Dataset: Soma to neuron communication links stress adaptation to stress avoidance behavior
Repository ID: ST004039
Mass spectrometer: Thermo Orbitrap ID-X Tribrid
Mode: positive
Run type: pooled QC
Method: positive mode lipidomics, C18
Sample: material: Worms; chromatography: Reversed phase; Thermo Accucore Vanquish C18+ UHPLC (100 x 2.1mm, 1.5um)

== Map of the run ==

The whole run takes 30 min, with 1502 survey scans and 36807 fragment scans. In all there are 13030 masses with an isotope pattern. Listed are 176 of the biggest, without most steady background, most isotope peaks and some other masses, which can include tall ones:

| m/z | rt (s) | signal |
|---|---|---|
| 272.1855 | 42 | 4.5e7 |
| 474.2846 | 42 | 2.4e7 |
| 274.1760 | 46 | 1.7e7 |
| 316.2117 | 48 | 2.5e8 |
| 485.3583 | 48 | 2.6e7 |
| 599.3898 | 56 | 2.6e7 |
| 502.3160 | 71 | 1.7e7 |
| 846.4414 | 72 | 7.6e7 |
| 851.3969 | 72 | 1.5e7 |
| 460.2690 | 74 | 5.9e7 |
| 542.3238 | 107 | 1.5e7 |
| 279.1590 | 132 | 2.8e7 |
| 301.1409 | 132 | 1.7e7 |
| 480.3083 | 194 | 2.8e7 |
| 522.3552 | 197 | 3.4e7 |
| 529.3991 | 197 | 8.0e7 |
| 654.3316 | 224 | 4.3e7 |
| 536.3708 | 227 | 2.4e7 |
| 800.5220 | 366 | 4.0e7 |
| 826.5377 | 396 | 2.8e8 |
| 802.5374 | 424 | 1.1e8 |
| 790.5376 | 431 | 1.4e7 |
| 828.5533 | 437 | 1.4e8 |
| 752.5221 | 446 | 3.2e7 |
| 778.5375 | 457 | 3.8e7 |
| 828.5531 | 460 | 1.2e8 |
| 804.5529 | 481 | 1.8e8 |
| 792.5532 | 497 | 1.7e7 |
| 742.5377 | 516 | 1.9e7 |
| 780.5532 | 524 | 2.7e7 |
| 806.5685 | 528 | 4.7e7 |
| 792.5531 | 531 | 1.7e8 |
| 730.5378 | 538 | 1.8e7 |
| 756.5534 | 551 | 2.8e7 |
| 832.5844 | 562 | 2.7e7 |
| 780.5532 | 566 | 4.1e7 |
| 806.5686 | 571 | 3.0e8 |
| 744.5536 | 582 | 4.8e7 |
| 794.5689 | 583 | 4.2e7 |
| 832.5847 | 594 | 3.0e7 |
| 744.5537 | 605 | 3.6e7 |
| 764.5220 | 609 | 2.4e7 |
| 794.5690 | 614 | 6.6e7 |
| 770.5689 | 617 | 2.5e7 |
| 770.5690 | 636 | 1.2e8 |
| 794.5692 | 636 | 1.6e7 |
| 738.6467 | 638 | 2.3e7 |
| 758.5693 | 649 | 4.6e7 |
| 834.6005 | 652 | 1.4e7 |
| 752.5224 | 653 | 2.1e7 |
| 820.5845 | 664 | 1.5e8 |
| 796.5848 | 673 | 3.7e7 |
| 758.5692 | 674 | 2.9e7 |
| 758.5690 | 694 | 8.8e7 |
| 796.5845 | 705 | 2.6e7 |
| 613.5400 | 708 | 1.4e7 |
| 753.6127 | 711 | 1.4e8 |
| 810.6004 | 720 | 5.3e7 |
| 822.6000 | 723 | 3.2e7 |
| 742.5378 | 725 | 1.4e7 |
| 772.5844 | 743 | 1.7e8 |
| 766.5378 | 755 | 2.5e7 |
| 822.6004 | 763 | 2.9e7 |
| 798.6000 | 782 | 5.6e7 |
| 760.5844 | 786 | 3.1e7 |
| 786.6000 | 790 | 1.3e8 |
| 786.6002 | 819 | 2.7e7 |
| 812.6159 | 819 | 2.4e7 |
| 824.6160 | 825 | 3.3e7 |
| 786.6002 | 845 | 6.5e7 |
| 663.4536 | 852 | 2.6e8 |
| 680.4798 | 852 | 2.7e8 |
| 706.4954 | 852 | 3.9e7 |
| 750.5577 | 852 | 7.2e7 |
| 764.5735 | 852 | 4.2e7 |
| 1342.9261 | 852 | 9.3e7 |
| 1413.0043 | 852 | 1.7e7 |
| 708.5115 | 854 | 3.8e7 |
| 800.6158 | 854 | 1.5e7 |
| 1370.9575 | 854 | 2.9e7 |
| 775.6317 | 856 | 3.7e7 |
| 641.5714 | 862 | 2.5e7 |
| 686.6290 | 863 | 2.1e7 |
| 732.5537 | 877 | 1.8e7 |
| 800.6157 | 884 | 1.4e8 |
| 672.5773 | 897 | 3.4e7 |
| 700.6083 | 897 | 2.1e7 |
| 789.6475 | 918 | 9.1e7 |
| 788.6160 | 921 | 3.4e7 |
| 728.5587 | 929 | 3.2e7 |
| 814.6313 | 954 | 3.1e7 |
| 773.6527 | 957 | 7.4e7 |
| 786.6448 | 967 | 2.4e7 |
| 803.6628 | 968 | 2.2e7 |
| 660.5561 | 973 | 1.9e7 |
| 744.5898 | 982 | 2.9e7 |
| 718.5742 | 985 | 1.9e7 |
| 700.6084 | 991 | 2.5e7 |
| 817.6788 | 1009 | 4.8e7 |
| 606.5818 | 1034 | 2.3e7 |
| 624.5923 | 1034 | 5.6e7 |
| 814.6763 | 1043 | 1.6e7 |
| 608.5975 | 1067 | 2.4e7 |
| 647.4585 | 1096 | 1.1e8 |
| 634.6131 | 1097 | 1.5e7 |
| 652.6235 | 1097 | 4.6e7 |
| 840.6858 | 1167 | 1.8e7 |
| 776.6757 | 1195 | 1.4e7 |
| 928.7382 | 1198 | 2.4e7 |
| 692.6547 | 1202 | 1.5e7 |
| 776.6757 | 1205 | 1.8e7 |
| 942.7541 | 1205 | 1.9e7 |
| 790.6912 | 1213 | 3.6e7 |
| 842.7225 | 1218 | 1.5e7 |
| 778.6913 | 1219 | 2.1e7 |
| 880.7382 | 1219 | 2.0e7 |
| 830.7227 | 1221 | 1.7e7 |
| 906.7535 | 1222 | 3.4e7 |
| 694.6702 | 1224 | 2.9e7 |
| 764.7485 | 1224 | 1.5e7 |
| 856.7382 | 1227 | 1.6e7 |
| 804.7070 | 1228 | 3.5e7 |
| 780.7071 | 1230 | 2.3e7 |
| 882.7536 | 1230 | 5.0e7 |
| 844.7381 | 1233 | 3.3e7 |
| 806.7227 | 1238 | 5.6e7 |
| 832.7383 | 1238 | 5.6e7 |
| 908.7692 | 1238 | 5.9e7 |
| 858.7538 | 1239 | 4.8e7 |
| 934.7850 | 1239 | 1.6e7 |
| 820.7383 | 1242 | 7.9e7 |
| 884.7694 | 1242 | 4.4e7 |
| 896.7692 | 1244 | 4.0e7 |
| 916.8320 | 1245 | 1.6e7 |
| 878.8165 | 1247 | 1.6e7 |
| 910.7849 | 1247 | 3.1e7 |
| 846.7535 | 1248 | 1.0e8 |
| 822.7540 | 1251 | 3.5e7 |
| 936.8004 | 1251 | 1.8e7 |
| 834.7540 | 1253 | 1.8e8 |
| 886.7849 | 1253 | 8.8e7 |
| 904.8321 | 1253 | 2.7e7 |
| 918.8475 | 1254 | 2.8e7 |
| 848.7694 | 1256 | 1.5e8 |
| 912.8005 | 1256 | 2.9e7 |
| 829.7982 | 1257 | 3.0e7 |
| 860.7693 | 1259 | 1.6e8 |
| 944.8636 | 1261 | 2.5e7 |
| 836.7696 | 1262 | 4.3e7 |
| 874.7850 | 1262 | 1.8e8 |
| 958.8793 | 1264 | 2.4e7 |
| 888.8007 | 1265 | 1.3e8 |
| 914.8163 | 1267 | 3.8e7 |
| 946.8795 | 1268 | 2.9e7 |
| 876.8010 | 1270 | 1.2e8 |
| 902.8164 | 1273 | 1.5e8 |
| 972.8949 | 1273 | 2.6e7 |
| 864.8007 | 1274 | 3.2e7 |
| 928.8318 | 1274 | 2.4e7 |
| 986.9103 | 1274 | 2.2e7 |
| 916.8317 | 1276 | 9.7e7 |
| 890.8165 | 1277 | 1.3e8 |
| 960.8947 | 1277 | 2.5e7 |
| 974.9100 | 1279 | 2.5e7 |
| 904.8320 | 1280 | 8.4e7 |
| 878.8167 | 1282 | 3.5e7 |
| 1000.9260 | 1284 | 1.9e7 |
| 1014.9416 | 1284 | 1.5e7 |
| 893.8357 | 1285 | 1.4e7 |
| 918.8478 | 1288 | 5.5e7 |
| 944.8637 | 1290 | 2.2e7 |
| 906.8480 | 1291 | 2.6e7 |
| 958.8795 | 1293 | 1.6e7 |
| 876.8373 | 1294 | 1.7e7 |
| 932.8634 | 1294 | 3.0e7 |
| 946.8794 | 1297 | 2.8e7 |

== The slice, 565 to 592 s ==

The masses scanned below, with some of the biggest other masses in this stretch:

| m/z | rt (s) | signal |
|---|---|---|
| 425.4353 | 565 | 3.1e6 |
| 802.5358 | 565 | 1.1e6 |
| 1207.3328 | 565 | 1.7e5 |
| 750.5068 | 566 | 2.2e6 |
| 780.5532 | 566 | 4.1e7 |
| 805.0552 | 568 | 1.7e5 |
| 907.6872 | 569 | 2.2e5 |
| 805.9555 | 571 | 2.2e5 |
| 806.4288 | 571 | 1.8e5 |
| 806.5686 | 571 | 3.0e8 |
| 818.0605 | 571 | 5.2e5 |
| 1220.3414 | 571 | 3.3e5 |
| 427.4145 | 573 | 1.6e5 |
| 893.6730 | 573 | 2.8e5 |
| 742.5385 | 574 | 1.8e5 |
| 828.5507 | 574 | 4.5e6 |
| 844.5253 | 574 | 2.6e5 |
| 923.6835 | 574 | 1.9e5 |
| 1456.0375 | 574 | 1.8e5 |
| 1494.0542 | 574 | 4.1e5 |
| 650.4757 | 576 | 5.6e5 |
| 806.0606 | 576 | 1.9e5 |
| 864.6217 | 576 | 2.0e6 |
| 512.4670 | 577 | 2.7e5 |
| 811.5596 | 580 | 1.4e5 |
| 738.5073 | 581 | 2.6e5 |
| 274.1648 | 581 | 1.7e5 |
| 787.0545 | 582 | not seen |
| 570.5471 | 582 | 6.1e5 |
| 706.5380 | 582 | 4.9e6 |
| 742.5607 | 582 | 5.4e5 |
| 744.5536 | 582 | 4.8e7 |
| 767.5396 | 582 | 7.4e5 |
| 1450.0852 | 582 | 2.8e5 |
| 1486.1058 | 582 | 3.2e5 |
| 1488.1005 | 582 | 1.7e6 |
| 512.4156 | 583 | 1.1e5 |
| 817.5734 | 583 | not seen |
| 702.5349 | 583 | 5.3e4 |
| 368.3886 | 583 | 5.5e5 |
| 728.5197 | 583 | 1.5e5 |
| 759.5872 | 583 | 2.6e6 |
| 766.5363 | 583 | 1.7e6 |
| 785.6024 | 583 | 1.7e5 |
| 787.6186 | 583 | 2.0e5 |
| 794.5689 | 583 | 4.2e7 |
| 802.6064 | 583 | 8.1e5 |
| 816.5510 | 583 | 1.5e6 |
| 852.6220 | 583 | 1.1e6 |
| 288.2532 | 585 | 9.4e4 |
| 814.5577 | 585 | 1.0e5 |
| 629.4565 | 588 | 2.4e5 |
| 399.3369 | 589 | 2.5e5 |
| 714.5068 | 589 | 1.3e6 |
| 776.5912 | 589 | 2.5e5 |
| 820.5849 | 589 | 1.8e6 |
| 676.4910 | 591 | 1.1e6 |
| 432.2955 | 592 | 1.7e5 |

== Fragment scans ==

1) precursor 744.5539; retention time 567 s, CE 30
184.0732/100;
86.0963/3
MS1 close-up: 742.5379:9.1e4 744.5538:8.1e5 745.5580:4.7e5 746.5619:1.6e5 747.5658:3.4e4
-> C41H79NO8P+; most likely C41H78NO8P as [M+H]+. No structure assigned. Class: Glycerophospholipids.

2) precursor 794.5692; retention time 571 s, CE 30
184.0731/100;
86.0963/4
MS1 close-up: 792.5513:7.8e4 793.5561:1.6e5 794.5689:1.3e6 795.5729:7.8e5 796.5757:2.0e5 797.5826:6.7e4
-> C45H81NO8P+; most likely C45H80NO8P as [M+H]+. No structure assigned. Class: Glycerophospholipids.

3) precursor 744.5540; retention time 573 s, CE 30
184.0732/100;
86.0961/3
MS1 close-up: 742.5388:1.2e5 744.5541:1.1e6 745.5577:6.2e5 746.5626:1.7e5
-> C41H79NO8P+; most likely C41H78NO8P as [M+H]+. No structure assigned.

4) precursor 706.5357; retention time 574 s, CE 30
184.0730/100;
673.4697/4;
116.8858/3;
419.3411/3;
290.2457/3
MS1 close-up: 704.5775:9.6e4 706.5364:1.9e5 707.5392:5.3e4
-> [M+H]+ of PC 30:0, C38H76NO8P (rule-based lipid annotation).

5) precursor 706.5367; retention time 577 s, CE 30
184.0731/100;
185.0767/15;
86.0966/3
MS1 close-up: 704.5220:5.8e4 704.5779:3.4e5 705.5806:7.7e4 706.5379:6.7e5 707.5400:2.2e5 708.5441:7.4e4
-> [M+H]+ of PC 30:0, C38H76NO8P (rule-based lipid annotation).

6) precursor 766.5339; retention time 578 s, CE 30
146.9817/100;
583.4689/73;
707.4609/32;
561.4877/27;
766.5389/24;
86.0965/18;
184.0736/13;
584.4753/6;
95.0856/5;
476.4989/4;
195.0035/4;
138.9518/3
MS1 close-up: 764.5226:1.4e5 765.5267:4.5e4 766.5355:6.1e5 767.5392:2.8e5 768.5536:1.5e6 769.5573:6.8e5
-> Assigned ions: 707.4609 C38H69NaO8P+, 561.4877 C36H65O4+, 146.9817 C2H5NaO4P+, 86.0965 C5H12N+. C41H78NNaO8P+; most likely C41H78NO8P as [M+Na]+. No structure assigned. Class: Glycerophospholipids.

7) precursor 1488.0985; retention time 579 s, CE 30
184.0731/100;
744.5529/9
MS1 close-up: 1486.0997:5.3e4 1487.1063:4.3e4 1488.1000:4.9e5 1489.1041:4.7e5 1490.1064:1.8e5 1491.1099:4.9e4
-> Tentative composition C82H157N2O16P2+.

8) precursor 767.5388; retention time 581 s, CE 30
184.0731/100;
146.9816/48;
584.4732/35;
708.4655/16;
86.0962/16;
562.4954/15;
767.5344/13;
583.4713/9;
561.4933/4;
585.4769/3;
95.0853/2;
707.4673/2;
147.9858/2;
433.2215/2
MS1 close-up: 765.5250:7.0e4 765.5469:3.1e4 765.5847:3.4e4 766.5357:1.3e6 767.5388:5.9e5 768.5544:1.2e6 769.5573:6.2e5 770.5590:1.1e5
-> Precursor loses C3H9N to 708.4655. Ion formula C41H78NNaO8P+; adduct and structure open. Class: Glycerophospholipids. The selected precursor is its M+1 isotope peak.

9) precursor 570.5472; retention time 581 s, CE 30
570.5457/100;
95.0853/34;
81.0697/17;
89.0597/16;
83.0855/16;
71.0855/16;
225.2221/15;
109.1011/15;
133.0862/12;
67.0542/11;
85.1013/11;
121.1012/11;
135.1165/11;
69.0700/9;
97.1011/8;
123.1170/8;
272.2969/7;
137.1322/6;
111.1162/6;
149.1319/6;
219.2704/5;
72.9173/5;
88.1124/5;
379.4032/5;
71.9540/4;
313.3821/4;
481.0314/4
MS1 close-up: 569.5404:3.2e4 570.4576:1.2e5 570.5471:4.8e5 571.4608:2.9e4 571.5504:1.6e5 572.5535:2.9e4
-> Fragments with one fitting formula: 95.0853 C7H11+, 89.0597 C4H9O2+, 83.0855 C6H11+, 81.0697 C6H9+, 71.0855 C5H11+. Commonly read as 89.0597 (polyethylene glycol unit), though other structures fit.

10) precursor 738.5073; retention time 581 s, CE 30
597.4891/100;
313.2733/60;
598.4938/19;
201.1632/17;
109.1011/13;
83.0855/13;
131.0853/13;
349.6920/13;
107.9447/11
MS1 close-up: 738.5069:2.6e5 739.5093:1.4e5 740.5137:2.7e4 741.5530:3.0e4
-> Assigned ions: 313.2733 C19H37O3+, 201.1632 C15H21+, 131.0853 C10H11+, 109.1011 C8H13+, 83.0855 C6H11+. phosphatidylethanolamine; PE 36:5; C41H72NO8P; [M+H]+.

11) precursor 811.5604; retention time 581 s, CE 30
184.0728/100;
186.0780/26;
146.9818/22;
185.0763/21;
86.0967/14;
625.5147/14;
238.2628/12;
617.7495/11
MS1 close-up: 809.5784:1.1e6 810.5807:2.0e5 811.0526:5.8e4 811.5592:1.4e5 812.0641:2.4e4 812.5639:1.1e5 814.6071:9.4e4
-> Tentative composition C44H80N2O9P+. A better scan would help confirm this.

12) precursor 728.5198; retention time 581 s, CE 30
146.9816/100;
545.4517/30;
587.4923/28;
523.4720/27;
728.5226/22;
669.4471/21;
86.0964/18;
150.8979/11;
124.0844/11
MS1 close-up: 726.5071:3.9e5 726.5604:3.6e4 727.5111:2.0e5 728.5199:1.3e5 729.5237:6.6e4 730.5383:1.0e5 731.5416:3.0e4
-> Comes out with scan 4, and the two masses fit one molecule, C38H76NO8P, as [M+H]+ there and [M+Na]+ here. That would make the ion C38H76NNaO8P+.

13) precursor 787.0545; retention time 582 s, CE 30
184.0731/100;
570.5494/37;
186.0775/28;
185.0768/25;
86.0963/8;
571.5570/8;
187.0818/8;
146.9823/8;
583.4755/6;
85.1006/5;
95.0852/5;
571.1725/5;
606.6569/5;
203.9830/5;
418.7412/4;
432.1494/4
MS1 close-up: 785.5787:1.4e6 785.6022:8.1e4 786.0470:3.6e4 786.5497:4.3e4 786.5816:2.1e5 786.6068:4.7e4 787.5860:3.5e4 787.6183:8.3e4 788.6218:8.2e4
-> Fragments with one fitting formula: 86.0963 C5H12N+, 85.1006 C6H13+.

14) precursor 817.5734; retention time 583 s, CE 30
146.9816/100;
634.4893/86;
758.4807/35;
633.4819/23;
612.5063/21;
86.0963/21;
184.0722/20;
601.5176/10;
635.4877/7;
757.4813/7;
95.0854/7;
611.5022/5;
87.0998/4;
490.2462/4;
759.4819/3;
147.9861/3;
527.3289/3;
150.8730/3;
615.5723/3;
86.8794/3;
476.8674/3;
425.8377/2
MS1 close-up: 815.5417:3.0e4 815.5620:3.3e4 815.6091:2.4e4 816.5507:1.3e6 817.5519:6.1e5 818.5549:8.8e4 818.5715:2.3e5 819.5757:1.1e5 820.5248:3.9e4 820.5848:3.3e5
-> Fragments with one fitting formula: 95.0854 C7H11+, 86.0963 C5H12N+.

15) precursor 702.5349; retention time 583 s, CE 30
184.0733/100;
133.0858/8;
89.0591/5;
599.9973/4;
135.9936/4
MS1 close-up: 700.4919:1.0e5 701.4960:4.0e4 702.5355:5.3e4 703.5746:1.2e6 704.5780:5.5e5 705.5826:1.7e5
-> Fragments with one fitting formula: 133.0858 C6H13O3+, 89.0591 C4H9O2+.

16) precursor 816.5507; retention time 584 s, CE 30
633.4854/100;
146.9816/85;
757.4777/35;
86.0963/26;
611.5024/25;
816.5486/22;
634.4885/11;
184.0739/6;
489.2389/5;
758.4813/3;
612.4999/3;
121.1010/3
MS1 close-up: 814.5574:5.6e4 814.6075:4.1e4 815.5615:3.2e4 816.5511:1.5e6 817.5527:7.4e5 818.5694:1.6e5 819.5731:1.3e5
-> Precursor loses C3H9N to 757.4777. Assigned product ions: 757.4777 C42H71NaO8P+, 146.9816 C2H5NaO4P+. C45H80NNaO8P+; most likely C45H80NO8P as [M+Na]+. No structure assigned.

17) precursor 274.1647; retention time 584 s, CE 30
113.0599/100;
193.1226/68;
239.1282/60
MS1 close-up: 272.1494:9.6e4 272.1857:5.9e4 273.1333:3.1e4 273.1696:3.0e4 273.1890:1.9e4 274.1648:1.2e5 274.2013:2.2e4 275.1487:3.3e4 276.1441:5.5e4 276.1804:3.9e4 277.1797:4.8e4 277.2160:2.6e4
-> Fragments: 193.1226 C12H17O2+, 113.0599 C6H9O2+. Ion formula C13H24NO5+; adduct and structure open.

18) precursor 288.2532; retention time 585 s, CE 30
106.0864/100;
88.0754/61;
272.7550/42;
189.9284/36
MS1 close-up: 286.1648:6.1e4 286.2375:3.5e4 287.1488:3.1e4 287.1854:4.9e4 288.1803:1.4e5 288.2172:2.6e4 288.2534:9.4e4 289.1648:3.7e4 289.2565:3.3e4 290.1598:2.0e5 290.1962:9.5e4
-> Fragments: 106.0864 C4H12NO2+, 88.0754 C4H10NO+. C16H34NO3+; most likely C16H33NO3 as [M+H]+. No structure assigned.
Structure candidates for C16H33NO3 [M+H]+, most likely first:
  Lauryl diethanolamide, CCCCCCCCCCCC(=O)N(CCO)CCO: 0.32
  none of these: 0.68

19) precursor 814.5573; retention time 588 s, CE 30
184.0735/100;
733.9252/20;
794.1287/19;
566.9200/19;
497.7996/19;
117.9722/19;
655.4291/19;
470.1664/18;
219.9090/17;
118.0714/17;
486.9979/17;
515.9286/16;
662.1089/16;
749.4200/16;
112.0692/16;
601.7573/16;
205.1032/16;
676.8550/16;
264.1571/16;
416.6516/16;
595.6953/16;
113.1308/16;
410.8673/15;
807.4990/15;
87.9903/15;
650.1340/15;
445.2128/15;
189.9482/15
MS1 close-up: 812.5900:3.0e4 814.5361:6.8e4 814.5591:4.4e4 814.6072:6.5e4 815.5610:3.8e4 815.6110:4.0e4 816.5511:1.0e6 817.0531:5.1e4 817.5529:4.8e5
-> Tentative composition C44H81NO10P+. A better scan would help confirm this. Some main peaks are unassigned, so the spectrum may be mixed. The spectrum may be mixed.

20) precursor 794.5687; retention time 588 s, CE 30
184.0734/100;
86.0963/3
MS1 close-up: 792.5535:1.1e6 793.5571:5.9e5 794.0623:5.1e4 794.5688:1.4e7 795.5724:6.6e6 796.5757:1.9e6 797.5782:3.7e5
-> C45H81NO8P+; most likely C45H80NO8P as [M+H]+. No structure assigned.

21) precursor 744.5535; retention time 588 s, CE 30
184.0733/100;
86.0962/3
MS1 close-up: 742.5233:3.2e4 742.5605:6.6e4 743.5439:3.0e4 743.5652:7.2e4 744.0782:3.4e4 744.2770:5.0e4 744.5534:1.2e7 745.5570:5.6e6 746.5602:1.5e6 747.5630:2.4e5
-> C41H79NO8P+; most likely C41H78NO8P as [M+H]+. No structure assigned. Class: Glycerophospholipids.

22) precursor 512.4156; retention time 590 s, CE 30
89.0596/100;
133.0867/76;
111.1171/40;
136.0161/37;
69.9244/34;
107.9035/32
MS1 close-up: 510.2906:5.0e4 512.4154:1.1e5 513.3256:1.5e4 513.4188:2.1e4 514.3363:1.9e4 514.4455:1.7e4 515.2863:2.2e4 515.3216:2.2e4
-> Assigned ions: 111.1171 C8H15+, 89.0596 C4H9O2+. C26H58NO8+; most likely C26H54O8 as [M+NH4]+. No structure assigned.

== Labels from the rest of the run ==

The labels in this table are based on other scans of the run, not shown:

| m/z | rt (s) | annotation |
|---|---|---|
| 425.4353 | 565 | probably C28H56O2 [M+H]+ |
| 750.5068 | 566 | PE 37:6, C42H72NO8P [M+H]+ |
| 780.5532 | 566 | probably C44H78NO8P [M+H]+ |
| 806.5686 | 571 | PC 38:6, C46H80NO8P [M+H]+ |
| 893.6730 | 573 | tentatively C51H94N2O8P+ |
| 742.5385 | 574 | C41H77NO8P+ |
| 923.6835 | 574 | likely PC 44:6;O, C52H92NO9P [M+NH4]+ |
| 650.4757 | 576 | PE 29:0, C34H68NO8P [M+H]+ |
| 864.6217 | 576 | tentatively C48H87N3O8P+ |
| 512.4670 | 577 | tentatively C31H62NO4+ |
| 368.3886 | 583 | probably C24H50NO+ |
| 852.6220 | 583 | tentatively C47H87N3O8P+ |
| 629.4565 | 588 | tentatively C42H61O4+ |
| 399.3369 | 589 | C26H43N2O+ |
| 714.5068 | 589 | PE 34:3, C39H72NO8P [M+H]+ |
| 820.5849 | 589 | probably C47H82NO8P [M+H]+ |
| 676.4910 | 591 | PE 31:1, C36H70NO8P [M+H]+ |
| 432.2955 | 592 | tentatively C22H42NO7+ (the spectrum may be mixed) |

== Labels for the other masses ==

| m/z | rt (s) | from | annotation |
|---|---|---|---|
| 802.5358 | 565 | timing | probably [M+Na]+ of the molecule that gives 780.5532 (C44H78NO8P) |
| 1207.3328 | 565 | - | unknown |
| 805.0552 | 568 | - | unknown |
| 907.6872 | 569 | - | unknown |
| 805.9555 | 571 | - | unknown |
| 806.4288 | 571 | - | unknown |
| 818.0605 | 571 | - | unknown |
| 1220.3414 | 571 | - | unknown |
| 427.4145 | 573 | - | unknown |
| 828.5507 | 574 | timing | probably [M+Na]+ of the molecule that gives 806.5686 (PC 38:6) |
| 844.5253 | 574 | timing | probably [M+K]+ of the molecule that gives 806.5686 (PC 38:6) |
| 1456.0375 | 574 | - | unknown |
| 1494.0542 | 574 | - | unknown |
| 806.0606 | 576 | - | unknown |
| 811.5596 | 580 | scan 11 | tentatively C44H80N2O9P+ |
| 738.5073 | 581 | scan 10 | PE 36:5, C41H72NO8P [M+H]+ |
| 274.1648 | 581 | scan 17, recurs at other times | C13H24NO5+ (perhaps background, or a peak's tail) |
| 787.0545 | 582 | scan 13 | unknown |
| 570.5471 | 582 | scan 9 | unknown |
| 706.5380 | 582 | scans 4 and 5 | PC 30:0, C38H76NO8P [M+H]+ |
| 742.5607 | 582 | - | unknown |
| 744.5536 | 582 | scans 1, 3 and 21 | probably C41H78NO8P [M+H]+ |
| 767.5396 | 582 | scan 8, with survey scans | probably an isotope peak of 766.5363 |
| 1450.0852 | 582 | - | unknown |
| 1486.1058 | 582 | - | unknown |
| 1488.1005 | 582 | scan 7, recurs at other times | tentatively C82H157N2O16P2+ (perhaps background, or a peak's tail) |
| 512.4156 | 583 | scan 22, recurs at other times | probably C26H54O8 [M+NH4]+ (perhaps background, or a peak's tail) |
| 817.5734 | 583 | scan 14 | unknown |
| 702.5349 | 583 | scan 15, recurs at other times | unknown (perhaps background, or a peak's tail) |
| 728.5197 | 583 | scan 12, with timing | probably [M+Na]+ of the molecule that gives 706.5380 (PC 30:0) |
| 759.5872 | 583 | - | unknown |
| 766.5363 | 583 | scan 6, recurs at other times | probably C41H78NO8P [M+Na]+ (perhaps background, or a peak's tail) |
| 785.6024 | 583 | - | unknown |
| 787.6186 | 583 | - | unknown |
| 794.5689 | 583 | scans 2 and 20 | probably C45H80NO8P [M+H]+ |
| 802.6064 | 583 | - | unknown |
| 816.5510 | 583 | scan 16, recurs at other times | probably C45H80NO8P [M+Na]+ (perhaps background, or a peak's tail) |
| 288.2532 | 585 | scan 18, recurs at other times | probably C16H33NO3 [M+H]+ (perhaps background, or a peak's tail) |
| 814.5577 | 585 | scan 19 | tentatively C44H81NO10P+ (the spectrum may be mixed) |
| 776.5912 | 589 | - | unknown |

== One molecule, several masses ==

- At 566 s, 2 masses probably come from one molecule, C44H78NO8P: 780.5532 [M+H]+ and 802.5358 [M+Na]+.
- At 571 s, 3 masses probably come from one molecule, PC 38:6 (C46H80NO8P): 806.5686 [M+H]+, 828.5507 [M+Na]+ and 844.5253 [M+K]+.
- At 582 s, 2 masses probably come from one molecule, PC 30:0 (C38H76NO8P): 706.5380 [M+H]+ and 728.5197 [M+Na]+.